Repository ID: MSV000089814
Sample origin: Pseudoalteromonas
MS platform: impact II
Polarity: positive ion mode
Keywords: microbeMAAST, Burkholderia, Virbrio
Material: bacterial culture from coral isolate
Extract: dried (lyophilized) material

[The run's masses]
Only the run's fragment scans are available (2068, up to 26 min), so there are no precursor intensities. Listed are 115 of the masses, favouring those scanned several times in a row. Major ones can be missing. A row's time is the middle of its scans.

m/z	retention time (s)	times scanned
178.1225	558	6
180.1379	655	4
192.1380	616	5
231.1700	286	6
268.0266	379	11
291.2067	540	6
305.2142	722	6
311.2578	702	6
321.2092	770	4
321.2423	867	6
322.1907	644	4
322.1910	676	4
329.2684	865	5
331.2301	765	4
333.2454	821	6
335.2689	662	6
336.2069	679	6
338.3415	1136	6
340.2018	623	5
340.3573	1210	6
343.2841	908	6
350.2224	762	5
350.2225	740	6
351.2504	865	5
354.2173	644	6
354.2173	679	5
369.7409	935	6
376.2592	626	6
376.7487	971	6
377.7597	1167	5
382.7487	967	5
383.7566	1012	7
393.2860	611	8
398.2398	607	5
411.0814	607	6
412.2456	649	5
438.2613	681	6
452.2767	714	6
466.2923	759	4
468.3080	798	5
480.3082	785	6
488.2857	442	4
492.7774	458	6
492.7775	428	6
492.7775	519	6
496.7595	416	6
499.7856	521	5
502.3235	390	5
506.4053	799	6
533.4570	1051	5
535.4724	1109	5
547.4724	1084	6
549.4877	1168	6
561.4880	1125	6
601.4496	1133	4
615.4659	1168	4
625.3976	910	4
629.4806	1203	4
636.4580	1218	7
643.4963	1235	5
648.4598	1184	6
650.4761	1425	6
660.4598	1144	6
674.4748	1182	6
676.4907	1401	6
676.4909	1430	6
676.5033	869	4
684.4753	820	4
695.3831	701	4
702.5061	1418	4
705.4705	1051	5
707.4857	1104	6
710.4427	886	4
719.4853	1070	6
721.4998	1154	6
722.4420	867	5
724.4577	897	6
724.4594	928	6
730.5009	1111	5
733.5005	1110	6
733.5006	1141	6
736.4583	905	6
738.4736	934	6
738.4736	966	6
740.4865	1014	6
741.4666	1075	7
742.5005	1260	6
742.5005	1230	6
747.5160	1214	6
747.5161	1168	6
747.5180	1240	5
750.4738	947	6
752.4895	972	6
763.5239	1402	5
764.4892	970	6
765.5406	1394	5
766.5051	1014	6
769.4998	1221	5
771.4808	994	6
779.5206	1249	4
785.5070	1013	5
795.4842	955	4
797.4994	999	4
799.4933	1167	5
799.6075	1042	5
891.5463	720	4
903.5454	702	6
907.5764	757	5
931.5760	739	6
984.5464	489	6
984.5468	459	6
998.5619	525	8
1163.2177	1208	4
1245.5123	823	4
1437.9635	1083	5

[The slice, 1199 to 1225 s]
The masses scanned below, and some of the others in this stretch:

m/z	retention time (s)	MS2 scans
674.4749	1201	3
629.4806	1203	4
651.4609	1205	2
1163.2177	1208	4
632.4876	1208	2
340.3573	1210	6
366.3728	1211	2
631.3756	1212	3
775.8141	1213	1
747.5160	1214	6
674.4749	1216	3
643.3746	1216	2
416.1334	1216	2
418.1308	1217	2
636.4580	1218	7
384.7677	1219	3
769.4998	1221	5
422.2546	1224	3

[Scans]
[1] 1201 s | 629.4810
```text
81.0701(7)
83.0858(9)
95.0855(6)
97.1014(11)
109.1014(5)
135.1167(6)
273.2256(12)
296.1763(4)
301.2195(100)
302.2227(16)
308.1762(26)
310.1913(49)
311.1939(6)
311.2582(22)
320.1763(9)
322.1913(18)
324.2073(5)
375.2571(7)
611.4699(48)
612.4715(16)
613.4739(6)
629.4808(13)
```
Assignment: Neutral losses: H2O to 611.4699. By mass alone: 135.1167 C10H15+, 109.1014 C8H13+, 97.1014 C7H13+, 95.0855 C7H11+, 83.0858 C6H11+, 81.0701 C6H9+.

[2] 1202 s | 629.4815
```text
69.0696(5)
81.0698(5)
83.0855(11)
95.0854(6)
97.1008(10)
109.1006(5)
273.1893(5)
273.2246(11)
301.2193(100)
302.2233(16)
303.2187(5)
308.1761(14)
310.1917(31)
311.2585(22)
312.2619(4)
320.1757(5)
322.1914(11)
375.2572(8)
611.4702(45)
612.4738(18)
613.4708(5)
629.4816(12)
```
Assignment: Neutral losses: H2O to 611.4702. By mass alone: 97.1008 C7H13+, 95.0854 C7H11+, 83.0855 C6H11+.

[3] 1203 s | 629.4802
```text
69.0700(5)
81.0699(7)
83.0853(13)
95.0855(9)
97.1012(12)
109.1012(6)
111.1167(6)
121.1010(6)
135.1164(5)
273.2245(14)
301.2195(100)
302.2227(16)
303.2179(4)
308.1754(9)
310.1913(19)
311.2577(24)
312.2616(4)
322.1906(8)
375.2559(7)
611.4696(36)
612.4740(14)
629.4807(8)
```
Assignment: Neutral losses: H2O to 611.4696. By mass alone: 135.1164 C10H15+, 121.1010 C9H13+, 111.1167 C8H15+, 109.1012 C8H13+, 97.1012 C7H13+, 95.0855 C7H11+, 83.0853 C6H11+, 81.0699 C6H9+.

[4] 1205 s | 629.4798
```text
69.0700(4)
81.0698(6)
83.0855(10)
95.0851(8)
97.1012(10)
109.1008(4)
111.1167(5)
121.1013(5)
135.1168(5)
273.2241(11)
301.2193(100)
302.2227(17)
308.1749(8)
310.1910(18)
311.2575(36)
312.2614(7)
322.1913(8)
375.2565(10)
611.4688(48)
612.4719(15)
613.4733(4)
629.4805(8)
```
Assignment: Neutral losses: H2O to 611.4688. By mass alone: 97.1012 C7H13+, 95.0851 C7H11+, 83.0855 C6H11+, 81.0698 C6H9+.

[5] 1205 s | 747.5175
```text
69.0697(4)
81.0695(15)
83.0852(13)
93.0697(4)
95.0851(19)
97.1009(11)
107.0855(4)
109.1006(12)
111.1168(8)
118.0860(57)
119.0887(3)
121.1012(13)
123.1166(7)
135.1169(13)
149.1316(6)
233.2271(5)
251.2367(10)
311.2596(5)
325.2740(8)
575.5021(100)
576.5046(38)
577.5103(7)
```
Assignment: Ion formula probably C40H76O10P+.
Fragment ions: 81.0695 C6H9+; 83.0852 C6H11+; 93.0697 C7H9+; 95.0851 C7H11+; 97.1009 C7H13+; 109.1006 C8H13+; 111.1168 C8H15+; 121.1012 C9H13+; 123.1166 C9H15+; 135.1169 C10H15+; 149.1316 C11H17+; 233.2271 C17H29+; 251.2367 C17H31O+; 325.2740 C20H37O3+; 575.5021 C37H67O4+

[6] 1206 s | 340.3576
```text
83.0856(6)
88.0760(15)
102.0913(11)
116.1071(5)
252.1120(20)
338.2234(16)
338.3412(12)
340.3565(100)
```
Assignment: C22H46NO+; most likely C22H45NO as [M+H]+. No structure assigned.

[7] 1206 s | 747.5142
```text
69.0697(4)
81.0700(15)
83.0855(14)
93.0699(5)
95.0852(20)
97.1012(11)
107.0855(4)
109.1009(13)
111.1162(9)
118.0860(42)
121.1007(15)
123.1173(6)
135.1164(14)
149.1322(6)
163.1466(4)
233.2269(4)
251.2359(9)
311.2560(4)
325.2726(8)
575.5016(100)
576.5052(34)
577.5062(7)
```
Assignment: Ion formula probably C40H76O10P+.
Fragment ions: 69.0697 C5H9+; 81.0700 C6H9+; 83.0855 C6H11+; 93.0699 C7H9+; 95.0852 C7H11+; 97.1012 C7H13+; 109.1009 C8H13+; 111.1162 C8H15+; 121.1007 C9H13+; 123.1173 C9H15+; 135.1164 C10H15+; 149.1322 C11H17+; 251.2359 C17H31O+; 325.2726 C20H37O3+; 575.5016 C37H67O4+

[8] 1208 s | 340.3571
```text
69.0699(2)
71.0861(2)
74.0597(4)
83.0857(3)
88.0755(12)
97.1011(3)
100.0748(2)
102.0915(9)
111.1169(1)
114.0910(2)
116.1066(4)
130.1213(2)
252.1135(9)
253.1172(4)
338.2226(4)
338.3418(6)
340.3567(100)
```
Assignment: C22H46NO+; most likely C22H45NO as [M+H]+. No structure assigned.
Fragment ions: 69.0699 C5H9+; 71.0861 C5H11+; 74.0597 C3H8NO+; 83.0857 C6H11+; 88.0755 C4H10NO+; 97.1011 C7H13+; 100.0748 C5H10NO+; 102.0915 C5H12NO+; 111.1169 C8H15+; 114.0910 C6H12NO+; 116.1066 C6H14NO+; 340.3567 precursor
Structure candidates for C22H45NO [M+H]+, most likely first: Docosanamide, CCCCCCCCCCCCCCCCCCCCCC(N)=O, p=50%; other, p=50%

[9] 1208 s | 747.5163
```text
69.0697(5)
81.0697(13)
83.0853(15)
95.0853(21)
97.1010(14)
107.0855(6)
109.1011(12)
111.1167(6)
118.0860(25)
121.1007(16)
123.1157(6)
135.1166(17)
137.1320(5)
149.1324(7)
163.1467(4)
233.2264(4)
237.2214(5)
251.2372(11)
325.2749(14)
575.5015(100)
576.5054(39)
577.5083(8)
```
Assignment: Ion formula probably C40H76O10P+.
Fragment ions: 69.0697 C5H9+; 81.0697 C6H9+; 83.0853 C6H11+; 95.0853 C7H11+; 97.1010 C7H13+; 107.0855 C8H11+; 109.1011 C8H13+; 111.1167 C8H15+; 121.1007 C9H13+; 135.1166 C10H15+; 137.1320 C10H17+; 149.1324 C11H17+; 233.2264 C17H29+; 237.2214 C16H29O+; 251.2372 C17H31O+; 575.5015 C37H67O4+

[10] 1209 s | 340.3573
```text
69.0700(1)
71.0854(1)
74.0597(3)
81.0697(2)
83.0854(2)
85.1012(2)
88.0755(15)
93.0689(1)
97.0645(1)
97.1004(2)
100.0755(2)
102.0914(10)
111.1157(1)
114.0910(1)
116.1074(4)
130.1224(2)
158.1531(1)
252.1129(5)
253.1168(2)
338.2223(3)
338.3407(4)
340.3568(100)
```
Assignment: Tentatively Docosanamide, CCCCCCCCCCCCCCCCCCCCCC(N)=O or a related isomer (C22H45NO, [M+H]+). Likely class: Fatty Acyls.
Fragment ions: 69.0700 C5H9+; 71.0854 C5H11+; 74.0597 C3H8NO+; 81.0697 C6H9+; 83.0854 C6H11+; 85.1012 C6H13+; 88.0755 C4H10NO+; 93.0689 C7H9+; 97.0645 C6H9O+; 97.1004 C7H13+; 100.0755 C5H10NO+; 102.0914 C5H12NO+; 114.0910 C6H12NO+; 116.1074 C6H14NO+; 130.1224 C7H16NO+; 158.1531 C9H20NO+; 340.3568 precursor

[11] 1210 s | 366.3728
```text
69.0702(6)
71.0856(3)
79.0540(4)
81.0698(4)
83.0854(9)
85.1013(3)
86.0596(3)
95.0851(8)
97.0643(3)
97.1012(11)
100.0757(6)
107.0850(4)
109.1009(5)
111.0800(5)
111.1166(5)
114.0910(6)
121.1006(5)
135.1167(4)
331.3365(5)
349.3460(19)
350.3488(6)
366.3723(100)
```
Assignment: C24H48NO+; most likely C24H47NO as [M+H]+. No structure assigned. Likely class: Fatty Acyls.
Fragment ions: 69.0702 C5H9+; 71.0856 C5H11+; 79.0540 C6H7+; 81.0698 C6H9+; 83.0854 C6H11+; 85.1013 C6H13+; 86.0596 C4H8NO+; 95.0851 C7H11+; 97.0643 C6H9O+; 97.1012 C7H13+; 100.0757 C5H10NO+; 107.0850 C8H11+; 109.1009 C8H13+; 111.0800 C7H11O+; 111.1166 C8H15+; 114.0910 C6H12NO+; 121.1006 C9H13+; 135.1167 C10H15+; 331.3365 C24H43+ loss of H2O + NH3; 349.3460 C24H45O+ loss of NH3; 366.3723 precursor

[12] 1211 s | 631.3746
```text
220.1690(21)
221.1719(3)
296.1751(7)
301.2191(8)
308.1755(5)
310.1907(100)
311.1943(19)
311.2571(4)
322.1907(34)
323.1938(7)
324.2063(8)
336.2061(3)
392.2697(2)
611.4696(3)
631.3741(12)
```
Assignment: Ion formula probably C39H47N6O2+.
Fragment ions: 220.1690 C14H22NO+; 296.1751 C18H22N3O+; 308.1755 C19H22N3O+; 310.1907 C19H24N3O+; 322.1907 C20H24N3O+; 324.2063 C20H26N3O+; 631.3741 precursor

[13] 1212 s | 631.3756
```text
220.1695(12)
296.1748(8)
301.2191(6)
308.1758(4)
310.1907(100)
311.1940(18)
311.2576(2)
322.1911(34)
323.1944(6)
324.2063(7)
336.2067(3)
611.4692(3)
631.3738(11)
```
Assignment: Ion formula probably C39H47N6O2+.
Fragment ions: 220.1695 C14H22NO+; 296.1748 C18H22N3O+; 308.1758 C19H22N3O+; 310.1907 C19H24N3O+; 322.1911 C20H24N3O+; 324.2063 C20H26N3O+; 631.3738 precursor

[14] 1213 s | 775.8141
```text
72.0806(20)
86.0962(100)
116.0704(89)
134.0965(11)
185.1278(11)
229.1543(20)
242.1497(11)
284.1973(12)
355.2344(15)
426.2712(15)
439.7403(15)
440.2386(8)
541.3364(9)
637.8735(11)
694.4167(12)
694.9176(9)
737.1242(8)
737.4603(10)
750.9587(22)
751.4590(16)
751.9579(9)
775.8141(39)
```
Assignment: By mass alone: 134.0965 C9H12N+, 116.0704 C5H10NO2+, 86.0962 C5H12N+, 72.0806 C4H10N+. Possible markers: 86.0962 (leucine or isoleucine immonium).

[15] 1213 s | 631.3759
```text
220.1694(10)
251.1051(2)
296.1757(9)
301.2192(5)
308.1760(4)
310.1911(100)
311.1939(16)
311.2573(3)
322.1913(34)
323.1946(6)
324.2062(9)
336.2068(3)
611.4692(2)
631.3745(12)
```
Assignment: Ion formula probably C39H47N6O2+.
Fragment ions: 220.1694 C14H22NO+; 296.1757 C18H22N3O+; 308.1760 C19H22N3O+; 310.1911 C19H24N3O+; 322.1913 C20H24N3O+; 324.2062 C20H26N3O+; 631.3745 precursor

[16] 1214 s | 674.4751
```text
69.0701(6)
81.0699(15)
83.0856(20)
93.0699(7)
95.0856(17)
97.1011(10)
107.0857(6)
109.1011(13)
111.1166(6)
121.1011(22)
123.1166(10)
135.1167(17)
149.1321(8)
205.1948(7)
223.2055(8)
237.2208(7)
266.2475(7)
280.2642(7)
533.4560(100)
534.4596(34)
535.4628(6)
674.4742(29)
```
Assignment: Level 3: PE 31:2 | C36H68NO8P | [M+H]+. Sum composition; the individual chains are not resolved.
Fragment ions: 69.0701 C5H9+; 81.0699 C6H9+; 83.0856 C6H11+; 93.0699 C7H9+; 95.0856 C7H11+; 97.1011 C7H13+; 107.0857 C8H11+; 109.1011 C8H13+; 111.1166 C8H15+; 121.1011 C9H13+; 123.1166 C9H15+; 135.1167 C10H15+; 149.1321 C11H17+; 205.1948 C15H25+; 223.2055 C15H27O+; 237.2208 C16H29O+; 266.2475 C17H32NO+; 280.2642 C18H34NO+; 533.4560 C34H61O4+; 674.4742 precursor

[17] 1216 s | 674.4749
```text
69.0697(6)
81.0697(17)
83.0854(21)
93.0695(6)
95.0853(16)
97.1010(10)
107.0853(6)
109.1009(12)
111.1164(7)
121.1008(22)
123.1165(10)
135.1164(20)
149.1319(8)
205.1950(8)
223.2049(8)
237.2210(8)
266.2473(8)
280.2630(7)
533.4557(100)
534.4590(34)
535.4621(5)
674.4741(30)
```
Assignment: PE 31:2, C36H68NO8P, [M+H]+; phosphatidylethanolamine by its class-specific fragments.
Fragment ions: 69.0697 C5H9+; 81.0697 C6H9+; 83.0854 C6H11+; 93.0695 C7H9+; 95.0853 C7H11+; 97.1010 C7H13+; 107.0853 C8H11+; 109.1009 C8H13+; 111.1164 C8H15+; 121.1008 C9H13+; 123.1165 C9H15+; 135.1164 C10H15+; 149.1319 C11H17+; 205.1950 C15H25+; 223.2049 C15H27O+; 237.2210 C16H29O+; 266.2473 C17H32NO+; 280.2630 C18H34NO+; 533.4557 C34H61O4+; 674.4741 precursor

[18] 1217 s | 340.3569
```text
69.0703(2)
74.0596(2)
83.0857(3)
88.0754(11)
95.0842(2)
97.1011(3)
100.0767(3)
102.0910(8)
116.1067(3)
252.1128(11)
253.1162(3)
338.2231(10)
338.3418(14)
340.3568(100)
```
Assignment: C22H46NO+; most likely C22H45NO as [M+H]+. No structure assigned.

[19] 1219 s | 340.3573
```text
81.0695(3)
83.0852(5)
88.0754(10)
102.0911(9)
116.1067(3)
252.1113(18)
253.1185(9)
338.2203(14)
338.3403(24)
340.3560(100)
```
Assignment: C22H46NO+; most likely C22H45NO as [M+H]+. No structure assigned.

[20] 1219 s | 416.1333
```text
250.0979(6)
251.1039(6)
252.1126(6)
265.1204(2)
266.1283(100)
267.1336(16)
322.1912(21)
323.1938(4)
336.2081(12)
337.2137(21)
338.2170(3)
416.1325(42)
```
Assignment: Formula candidates: C21H27BrN3O+, score 0.22.

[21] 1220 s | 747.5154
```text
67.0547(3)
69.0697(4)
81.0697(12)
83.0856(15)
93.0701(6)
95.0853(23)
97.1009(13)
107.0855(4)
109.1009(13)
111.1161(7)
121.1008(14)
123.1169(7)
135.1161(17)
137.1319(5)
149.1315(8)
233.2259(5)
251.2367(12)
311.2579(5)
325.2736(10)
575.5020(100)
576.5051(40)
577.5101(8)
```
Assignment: Ion formula probably C40H76O10P+.
Fragment ions: 69.0697 C5H9+; 81.0697 C6H9+; 83.0856 C6H11+; 93.0701 C7H9+; 95.0853 C7H11+; 97.1009 C7H13+; 109.1009 C8H13+; 111.1161 C8H15+; 121.1008 C9H13+; 123.1169 C9H15+; 135.1161 C10H15+; 137.1319 C10H17+; 149.1315 C11H17+; 233.2259 C17H29+; 251.2367 C17H31O+; 311.2579 C19H35O3+; 325.2736 C20H37O3+; 575.5020 C37H67O4+

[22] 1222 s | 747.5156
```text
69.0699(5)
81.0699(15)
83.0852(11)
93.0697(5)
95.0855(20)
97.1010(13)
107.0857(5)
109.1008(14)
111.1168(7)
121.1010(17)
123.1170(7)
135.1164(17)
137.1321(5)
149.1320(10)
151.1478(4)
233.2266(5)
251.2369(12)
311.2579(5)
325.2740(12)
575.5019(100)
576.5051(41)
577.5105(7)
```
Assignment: Ion formula probably C40H76O10P+.
Fragment ions: 69.0699 C5H9+; 81.0699 C6H9+; 83.0852 C6H11+; 93.0697 C7H9+; 95.0855 C7H11+; 97.1010 C7H13+; 107.0857 C8H11+; 109.1008 C8H13+; 111.1168 C8H15+; 121.1010 C9H13+; 123.1170 C9H15+; 135.1164 C10H15+; 137.1321 C10H17+; 149.1320 C11H17+; 151.1478 C11H19+; 233.2266 C17H29+; 251.2369 C17H31O+; 311.2579 C19H35O3+; 325.2740 C20H37O3+; 575.5019 C37H67O4+

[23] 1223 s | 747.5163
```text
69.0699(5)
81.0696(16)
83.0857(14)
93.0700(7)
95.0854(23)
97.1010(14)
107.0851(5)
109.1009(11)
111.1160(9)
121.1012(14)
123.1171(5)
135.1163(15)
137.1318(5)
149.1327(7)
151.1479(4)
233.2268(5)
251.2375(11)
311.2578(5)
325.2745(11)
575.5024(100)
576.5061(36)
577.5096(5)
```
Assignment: Ion formula probably C40H76O10P+.
Fragment ions: 69.0699 C5H9+; 81.0696 C6H9+; 83.0857 C6H11+; 93.0700 C7H9+; 95.0854 C7H11+; 97.1010 C7H13+; 107.0851 C8H11+; 109.1009 C8H13+; 111.1160 C8H15+; 121.1012 C9H13+; 123.1171 C9H15+; 135.1163 C10H15+; 137.1318 C10H17+; 149.1327 C11H17+; 151.1479 C11H19+; 233.2268 C17H29+; 251.2375 C17H31O+; 311.2578 C19H35O3+; 325.2745 C20H37O3+; 575.5024 C37H67O4+

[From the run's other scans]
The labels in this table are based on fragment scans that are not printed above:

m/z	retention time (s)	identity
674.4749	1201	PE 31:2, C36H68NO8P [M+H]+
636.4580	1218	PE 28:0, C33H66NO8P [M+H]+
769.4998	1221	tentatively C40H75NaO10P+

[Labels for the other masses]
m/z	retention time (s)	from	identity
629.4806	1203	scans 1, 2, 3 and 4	no label
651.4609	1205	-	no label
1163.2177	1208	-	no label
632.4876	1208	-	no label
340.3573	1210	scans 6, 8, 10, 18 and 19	tentatively Docosanamide or an isomer, C22H45NO [M+H]+, usually a lab contaminant
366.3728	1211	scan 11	probably C24H47NO [M+H]+
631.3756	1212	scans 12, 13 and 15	tentatively C39H47N6O2+
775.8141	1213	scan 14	no label
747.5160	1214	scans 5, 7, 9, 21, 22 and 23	tentatively C40H76O10P+
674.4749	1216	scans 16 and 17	PE 31:2, C36H68NO8P [M+H]+
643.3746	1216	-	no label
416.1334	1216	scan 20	no label
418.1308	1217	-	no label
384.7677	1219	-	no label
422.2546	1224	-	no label